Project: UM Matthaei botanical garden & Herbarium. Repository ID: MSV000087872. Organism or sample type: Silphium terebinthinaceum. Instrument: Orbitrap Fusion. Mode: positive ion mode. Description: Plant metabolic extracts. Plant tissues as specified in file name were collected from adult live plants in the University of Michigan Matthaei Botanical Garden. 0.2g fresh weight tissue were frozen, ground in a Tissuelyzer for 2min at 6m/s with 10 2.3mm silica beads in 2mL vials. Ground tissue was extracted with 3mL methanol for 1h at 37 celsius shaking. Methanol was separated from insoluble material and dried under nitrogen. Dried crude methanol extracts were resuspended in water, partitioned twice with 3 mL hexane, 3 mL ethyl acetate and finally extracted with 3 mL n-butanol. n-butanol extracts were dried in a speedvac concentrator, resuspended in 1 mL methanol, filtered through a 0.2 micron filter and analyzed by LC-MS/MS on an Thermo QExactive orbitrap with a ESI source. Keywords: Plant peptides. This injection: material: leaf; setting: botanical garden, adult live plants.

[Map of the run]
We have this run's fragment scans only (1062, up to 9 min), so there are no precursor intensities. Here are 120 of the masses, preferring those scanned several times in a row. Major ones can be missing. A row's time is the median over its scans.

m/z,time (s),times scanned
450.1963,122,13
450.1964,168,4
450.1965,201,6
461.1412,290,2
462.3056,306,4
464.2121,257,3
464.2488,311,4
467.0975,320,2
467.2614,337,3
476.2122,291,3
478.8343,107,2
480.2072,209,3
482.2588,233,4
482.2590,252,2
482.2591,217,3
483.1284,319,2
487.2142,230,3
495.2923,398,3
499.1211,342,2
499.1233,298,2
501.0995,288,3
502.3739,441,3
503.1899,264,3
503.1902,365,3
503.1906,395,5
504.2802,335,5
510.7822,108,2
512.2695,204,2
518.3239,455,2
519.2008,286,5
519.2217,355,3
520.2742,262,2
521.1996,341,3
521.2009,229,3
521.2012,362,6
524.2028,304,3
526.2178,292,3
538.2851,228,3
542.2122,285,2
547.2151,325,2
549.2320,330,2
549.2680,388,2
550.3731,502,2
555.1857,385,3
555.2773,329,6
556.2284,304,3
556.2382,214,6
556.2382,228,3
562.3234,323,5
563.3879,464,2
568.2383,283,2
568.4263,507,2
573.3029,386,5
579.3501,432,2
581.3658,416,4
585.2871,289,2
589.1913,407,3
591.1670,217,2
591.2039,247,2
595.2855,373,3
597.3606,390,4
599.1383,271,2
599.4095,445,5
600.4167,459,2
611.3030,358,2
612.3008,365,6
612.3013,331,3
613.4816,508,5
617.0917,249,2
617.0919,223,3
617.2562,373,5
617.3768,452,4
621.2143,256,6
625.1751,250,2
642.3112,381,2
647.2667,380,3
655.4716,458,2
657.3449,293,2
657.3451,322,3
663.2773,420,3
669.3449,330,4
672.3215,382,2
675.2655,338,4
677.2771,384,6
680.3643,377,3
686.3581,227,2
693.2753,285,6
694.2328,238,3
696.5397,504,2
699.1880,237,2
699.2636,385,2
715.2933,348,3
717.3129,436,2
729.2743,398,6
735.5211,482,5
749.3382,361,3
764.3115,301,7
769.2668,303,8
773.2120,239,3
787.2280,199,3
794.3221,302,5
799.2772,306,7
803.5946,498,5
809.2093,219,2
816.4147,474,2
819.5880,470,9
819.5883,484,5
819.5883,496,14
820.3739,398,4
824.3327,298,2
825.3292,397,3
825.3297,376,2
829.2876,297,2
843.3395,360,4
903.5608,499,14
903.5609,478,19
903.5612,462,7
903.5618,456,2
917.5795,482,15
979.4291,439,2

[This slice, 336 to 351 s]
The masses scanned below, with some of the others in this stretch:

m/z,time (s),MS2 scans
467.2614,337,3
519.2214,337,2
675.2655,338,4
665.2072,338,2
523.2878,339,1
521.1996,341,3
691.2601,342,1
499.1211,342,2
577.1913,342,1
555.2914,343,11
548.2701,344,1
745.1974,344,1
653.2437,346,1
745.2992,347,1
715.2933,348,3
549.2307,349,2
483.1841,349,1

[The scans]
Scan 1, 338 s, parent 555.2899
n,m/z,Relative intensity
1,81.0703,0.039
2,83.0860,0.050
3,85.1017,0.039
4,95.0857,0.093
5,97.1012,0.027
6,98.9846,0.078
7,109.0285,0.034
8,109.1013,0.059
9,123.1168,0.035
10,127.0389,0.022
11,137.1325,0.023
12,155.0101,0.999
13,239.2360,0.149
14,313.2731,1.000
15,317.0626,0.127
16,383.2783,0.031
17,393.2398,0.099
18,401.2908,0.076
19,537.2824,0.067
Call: Likely the lipid LPI 16:0 (C25H49O12P, [M+H-H2O]+).
Peaks:
- 83.0860 C6H11+
- 95.0857 C7H11+
- 98.9846 H4O4P+
- 109.1013 C8H13+
- 155.0101 C3H8O5P+
- 239.2360 C16H31O+
- 313.2731 C19H37O3+
- 317.0626 C9H18O10P+
- 393.2398 C19H38O6P+
- 537.2824 C25H46O10P+ (H2O lost)

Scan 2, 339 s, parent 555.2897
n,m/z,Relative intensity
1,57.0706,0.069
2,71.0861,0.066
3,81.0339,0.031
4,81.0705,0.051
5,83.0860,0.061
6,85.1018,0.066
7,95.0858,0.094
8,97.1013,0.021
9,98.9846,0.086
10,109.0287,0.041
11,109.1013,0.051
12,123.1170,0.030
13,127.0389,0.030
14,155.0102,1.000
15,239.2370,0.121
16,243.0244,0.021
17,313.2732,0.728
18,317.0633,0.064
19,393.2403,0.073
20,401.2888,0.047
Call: Likely the lipid LPI 16:0 (C25H49O12P, [M+H-H2O]+).
Peaks:
- 57.0706 C4H9+
- 71.0861 C5H11+
- 81.0705 C6H9+
- 83.0860 C6H11+
- 85.1018 C6H13+
- 95.0858 C7H11+
- 98.9846 H4O4P+
- 109.0287 C6H5O2+
- 109.1013 C8H13+
- 155.0102 C3H8O5P+
- 239.2370 C16H31O+
- 313.2732 C19H37O3+
- 317.0633 C9H18O10P+
- 393.2403 C19H38O6P+
- 401.2888 C22H41O6+

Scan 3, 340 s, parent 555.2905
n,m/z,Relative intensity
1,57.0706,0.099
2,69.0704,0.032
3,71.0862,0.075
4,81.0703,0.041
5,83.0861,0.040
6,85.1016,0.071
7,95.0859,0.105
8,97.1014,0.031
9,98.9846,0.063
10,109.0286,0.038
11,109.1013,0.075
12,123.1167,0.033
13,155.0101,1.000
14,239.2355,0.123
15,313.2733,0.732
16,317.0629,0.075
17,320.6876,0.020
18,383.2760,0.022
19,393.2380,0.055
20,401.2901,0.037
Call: Likely the lipid LPI 16:0 (C25H49O12P, [M+H-H2O]+).
Peaks:
- 57.0706 C4H9+
- 71.0862 C5H11+
- 81.0703 C6H9+
- 83.0861 C6H11+
- 85.1016 C6H13+
- 95.0859 C7H11+
- 98.9846 H4O4P+
- 109.1013 C8H13+
- 155.0101 C3H8O5P+
- 313.2733 C19H37O3+
- 317.0629 C9H18O10P+

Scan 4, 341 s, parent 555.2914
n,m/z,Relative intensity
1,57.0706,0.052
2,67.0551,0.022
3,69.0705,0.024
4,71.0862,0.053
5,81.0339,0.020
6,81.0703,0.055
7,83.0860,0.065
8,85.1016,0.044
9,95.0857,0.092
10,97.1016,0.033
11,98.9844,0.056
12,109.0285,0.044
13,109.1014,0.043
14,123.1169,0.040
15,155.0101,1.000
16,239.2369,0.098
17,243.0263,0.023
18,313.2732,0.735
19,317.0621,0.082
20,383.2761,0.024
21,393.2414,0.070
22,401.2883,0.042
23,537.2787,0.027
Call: Likely the lipid LPI 16:0 (C25H49O12P, [M+H-H2O]+).
Peaks:
- 57.0706 C4H9+
- 71.0862 C5H11+
- 81.0703 C6H9+
- 83.0860 C6H11+
- 85.1016 C6H13+
- 95.0857 C7H11+
- 98.9844 H4O4P+
- 109.0285 C6H5O2+
- 109.1014 C8H13+
- 123.1169 C9H15+
- 155.0101 C3H8O5P+
- 239.2369 C16H31O+
- 313.2732 C19H37O3+
- 317.0621 C9H18O10P+

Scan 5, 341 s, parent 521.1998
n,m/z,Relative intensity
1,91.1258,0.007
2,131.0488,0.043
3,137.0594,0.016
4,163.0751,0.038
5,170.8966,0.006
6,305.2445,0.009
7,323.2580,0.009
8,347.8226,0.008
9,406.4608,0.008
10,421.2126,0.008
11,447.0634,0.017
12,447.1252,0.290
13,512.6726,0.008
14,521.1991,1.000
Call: C24H34NaO11+; most likely C24H34O11 as [M+Na]+. No structure assigned. This scan alone may not settle the call.
Peaks:
- 131.0488 C9H7O+
- 137.0594 C8H9O2+
- 163.0751 C10H11O2+
- 447.1252 C20H24NaO10+ (C4H10O lost)
- 521.1991 C24H34NaO11+ precursor

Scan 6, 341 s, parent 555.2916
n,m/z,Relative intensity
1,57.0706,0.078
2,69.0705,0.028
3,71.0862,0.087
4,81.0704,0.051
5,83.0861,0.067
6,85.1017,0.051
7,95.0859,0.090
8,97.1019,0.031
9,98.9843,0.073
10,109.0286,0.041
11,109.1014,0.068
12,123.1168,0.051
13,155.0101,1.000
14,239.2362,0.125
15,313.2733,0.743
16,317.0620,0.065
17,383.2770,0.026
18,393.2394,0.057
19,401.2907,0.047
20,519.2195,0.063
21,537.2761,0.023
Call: Likely the lipid LPI 16:0 (C25H49O12P, [M+H-H2O]+).
Peaks:
- 57.0706 C4H9+
- 71.0862 C5H11+
- 81.0704 C6H9+
- 83.0861 C6H11+
- 85.1017 C6H13+
- 95.0859 C7H11+
- 98.9843 H4O4P+
- 109.0286 C6H5O2+
- 109.1014 C8H13+
- 123.1168 C9H15+
- 155.0101 C3H8O5P+
- 239.2362 C16H31O+
- 313.2733 C19H37O3+
- 393.2394 C19H38O6P+
- 401.2907 C22H41O6+

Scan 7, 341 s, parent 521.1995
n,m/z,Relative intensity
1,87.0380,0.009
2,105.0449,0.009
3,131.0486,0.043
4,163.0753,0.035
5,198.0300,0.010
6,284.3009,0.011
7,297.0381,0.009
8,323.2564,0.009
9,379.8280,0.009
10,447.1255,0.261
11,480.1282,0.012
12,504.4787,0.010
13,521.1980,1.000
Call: C24H34NaO11+; most likely C24H34O11 as [M+Na]+. No structure assigned. This scan alone may not settle the call.
Peaks:
- 131.0486 C9H7O+
- 163.0753 C10H11O2+
- 447.1255 C20H24NaO10+ (C4H10O lost)
- 521.1980 C24H34NaO11+ precursor

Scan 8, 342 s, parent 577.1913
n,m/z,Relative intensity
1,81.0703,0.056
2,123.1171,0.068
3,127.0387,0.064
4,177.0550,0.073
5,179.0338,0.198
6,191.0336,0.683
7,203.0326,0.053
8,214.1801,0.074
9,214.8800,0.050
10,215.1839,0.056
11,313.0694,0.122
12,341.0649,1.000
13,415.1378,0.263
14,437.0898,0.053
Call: By mass alone: 127.0387 C6H7O3+, 123.1171 C9H15+. Formula: undetermined. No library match.

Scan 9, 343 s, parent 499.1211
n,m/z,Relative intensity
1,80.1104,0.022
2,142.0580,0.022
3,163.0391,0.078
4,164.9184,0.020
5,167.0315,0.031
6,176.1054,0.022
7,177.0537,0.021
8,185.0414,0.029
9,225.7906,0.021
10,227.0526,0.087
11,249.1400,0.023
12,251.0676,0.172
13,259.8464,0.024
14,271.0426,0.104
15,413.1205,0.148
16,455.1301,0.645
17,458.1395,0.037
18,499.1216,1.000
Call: C23H24NaO11+; most likely C23H24O11 as [M+Na]+. No structure assigned.
Peaks:
- 163.0391 C9H7O3+
- 167.0315 C6H8NaO4+
- 185.0414 C6H10NaO5+
- 227.0526 C8H12NaO6+
- 251.0676 C14H12NaO3+
- 271.0426 C9H12NaO8+
- 413.1205 C20H22NaO8+ (C3H2O3 lost)
- 455.1301 C22H24NaO9+ (CO2 lost)
- 499.1216 C23H24NaO11+ precursor
Possible structures for C23H24O11 [M+Na]+ (probability):
- O=C(O)CC(=O)OCC1OC(Oc2ccccc2COC(=O)c2ccccc2)C(O)C(O)C1O (in silico), p=20%
- something else, p=80%

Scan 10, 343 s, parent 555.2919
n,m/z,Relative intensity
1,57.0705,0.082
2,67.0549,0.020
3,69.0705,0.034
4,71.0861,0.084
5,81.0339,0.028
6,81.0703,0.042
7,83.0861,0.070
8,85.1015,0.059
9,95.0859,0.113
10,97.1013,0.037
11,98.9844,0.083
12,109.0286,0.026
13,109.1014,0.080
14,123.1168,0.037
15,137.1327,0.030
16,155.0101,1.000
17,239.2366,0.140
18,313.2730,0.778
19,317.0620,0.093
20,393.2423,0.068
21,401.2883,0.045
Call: Likely the lipid LPI 16:0 (C25H49O12P, [M+H-H2O]+).
Peaks:
- 57.0705 C4H9+
- 71.0861 C5H11+
- 81.0703 C6H9+
- 83.0861 C6H11+
- 85.1015 C6H13+
- 95.0859 C7H11+
- 98.9844 H4O4P+
- 109.1014 C8H13+
- 155.0101 C3H8O5P+
- 239.2366 C16H31O+
- 313.2730 C19H37O3+

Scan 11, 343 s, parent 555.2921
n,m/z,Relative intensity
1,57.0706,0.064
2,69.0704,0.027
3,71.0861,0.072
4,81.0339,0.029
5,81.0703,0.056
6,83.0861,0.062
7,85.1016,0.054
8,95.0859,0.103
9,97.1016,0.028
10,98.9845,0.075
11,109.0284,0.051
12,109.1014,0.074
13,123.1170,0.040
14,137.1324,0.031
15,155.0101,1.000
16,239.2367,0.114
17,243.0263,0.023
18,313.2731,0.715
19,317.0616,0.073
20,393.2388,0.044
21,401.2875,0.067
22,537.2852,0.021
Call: Likely the lipid LPI 16:0 (C25H49O12P, [M+H-H2O]+).
Peaks:
- 57.0706 C4H9+
- 71.0861 C5H11+
- 81.0703 C6H9+
- 83.0861 C6H11+
- 85.1016 C6H13+
- 95.0859 C7H11+
- 98.9845 H4O4P+
- 109.0284 C6H5O2+
- 109.1014 C8H13+
- 123.1170 C9H15+
- 155.0101 C3H8O5P+
- 239.2367 C16H31O+
- 313.2731 C19H37O3+
- 393.2388 C19H38O6P+

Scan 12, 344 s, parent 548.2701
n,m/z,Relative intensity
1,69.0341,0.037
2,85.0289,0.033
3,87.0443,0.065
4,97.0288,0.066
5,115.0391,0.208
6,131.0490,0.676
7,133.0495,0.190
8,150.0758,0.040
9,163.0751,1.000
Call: Tentative composition C25H42NO12+. This scan alone may not settle the call.
Peaks:
- 87.0443 C4H7O2+
- 97.0288 C5H5O2+
- 115.0391 C5H7O3+
- 131.0490 C9H7O+
- 133.0495 C5H9O4+
- 150.0758 C5H12NO4+
- 163.0751 C10H11O2+

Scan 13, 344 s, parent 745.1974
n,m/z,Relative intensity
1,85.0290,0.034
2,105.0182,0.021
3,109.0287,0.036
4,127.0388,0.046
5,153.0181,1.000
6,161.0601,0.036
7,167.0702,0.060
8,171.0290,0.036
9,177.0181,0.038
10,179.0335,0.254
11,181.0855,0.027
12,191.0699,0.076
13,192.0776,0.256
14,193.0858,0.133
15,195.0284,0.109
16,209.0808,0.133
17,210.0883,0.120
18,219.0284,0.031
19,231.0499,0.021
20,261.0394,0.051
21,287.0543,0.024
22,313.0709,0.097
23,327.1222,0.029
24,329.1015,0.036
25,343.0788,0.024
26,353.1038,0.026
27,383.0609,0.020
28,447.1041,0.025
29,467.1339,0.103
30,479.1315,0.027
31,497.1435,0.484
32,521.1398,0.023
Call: Tentative formulas, best first: C35H37O18+ 0.74. Top candidate: [M+H]+ of C35H36O18. If C35H37O18+: fragments: 497.1435 C26H25O10+, 467.1339 C25H23O9+, 313.0709 C17H13O6+, 261.0394 C13H9O6+, 209.0808 C11H13O4+, 195.0284 C9H7O5+, 193.0858 C11H13O3+, 191.0699 C11H11O3+, 179.0335 C9H7O4+, 167.0702 C9H11O3+, 153.0181 C7H5O4+, 127.0388 C6H7O3+. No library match.

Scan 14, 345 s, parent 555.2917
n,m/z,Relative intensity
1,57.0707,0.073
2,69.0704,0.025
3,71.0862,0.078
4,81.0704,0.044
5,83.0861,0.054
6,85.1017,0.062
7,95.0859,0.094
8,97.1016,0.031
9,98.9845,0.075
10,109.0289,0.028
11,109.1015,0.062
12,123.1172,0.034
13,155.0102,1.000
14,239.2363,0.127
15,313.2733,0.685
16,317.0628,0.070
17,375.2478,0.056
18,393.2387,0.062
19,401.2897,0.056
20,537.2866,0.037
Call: Likely the lipid LPI 16:0 (C25H49O12P, [M+H-H2O]+).
Peaks:
- 57.0707 C4H9+
- 71.0862 C5H11+
- 81.0704 C6H9+
- 83.0861 C6H11+
- 85.1017 C6H13+
- 95.0859 C7H11+
- 98.9845 H4O4P+
- 109.1015 C8H13+
- 155.0102 C3H8O5P+
- 239.2363 C16H31O+
- 313.2733 C19H37O3+
- 317.0628 C9H18O10P+
- 393.2387 C19H38O6P+
- 401.2897 C22H41O6+

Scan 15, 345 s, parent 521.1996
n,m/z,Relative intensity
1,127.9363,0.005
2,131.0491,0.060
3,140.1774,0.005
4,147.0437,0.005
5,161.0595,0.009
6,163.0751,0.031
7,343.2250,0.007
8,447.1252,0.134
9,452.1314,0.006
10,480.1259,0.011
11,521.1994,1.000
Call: C24H34NaO11+; most likely C24H34O11 as [M+Na]+. No structure assigned. This scan alone may not settle the call.
Peaks:
- 131.0491 C9H7O+
- 161.0595 C10H9O2+
- 163.0751 C10H11O2+
- 343.2250 C20H32NaO3+
- 447.1252 C20H24NaO10+ (C4H10O lost)
- 521.1994 C24H34NaO11+ precursor

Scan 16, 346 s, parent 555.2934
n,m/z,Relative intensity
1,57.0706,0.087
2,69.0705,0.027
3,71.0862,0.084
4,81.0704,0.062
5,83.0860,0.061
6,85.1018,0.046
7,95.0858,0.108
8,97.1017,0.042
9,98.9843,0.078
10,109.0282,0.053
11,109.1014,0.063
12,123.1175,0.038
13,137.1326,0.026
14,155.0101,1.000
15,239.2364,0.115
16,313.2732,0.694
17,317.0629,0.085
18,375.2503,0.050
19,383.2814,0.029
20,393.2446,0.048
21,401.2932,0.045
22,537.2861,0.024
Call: Likely the lipid LPI 16:0 (C25H49O12P, [M+H-H2O]+).
Peaks:
- 57.0706 C4H9+
- 71.0862 C5H11+
- 81.0704 C6H9+
- 83.0860 C6H11+
- 85.1018 C6H13+
- 95.0858 C7H11+
- 97.1017 C7H13+
- 98.9843 H4O4P+
- 109.0282 C6H5O2+
- 109.1014 C8H13+
- 155.0101 C3H8O5P+
- 239.2364 C16H31O+
- 313.2732 C19H37O3+
- 317.0629 C9H18O10P+

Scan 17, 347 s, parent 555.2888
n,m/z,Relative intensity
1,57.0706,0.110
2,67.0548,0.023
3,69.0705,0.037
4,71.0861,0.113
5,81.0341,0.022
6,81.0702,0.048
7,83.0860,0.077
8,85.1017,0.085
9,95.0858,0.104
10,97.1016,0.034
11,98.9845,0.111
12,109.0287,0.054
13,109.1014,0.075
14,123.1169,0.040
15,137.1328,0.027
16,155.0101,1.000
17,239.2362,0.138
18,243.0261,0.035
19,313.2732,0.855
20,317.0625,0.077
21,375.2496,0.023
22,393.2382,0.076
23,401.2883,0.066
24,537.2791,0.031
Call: By mass alone: 109.1014 C8H13+, 109.0287 C6H5O2+, 95.0858 C7H11+. Formula: undetermined. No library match.

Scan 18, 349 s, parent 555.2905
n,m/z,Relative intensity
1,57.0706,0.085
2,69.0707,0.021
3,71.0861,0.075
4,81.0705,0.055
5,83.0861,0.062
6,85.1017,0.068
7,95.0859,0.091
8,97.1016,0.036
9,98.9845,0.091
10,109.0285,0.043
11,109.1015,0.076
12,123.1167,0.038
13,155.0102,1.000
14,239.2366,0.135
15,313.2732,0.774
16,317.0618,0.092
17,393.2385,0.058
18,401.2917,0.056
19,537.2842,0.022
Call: Likely the lipid LPI 16:0 (C25H49O12P, [M+H-H2O]+).
Peaks:
- 57.0706 C4H9+
- 71.0861 C5H11+
- 81.0705 C6H9+
- 83.0861 C6H11+
- 85.1017 C6H13+
- 95.0859 C7H11+
- 98.9845 H4O4P+
- 109.0285 C6H5O2+
- 109.1015 C8H13+
- 155.0102 C3H8O5P+
- 239.2366 C16H31O+
- 313.2732 C19H37O3+

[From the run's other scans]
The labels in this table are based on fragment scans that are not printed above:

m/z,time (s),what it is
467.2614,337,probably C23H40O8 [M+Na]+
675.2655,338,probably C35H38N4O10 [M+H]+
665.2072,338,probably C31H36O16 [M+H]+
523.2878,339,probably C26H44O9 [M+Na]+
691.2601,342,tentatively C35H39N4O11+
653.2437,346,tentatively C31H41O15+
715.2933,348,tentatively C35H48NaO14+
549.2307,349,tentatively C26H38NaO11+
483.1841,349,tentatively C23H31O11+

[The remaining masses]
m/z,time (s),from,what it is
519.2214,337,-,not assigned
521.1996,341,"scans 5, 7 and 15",probably C24H34O11 [M+Na]+
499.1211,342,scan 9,probably C23H24O11 [M+Na]+
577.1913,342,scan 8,not assigned
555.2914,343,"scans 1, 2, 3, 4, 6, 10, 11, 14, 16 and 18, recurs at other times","likely LPI 16:0, C25H49O12P [M+H-H2O]+ (perhaps background, or a peak's tail)"
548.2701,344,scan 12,tentatively C25H42NO12+
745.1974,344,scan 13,not assigned
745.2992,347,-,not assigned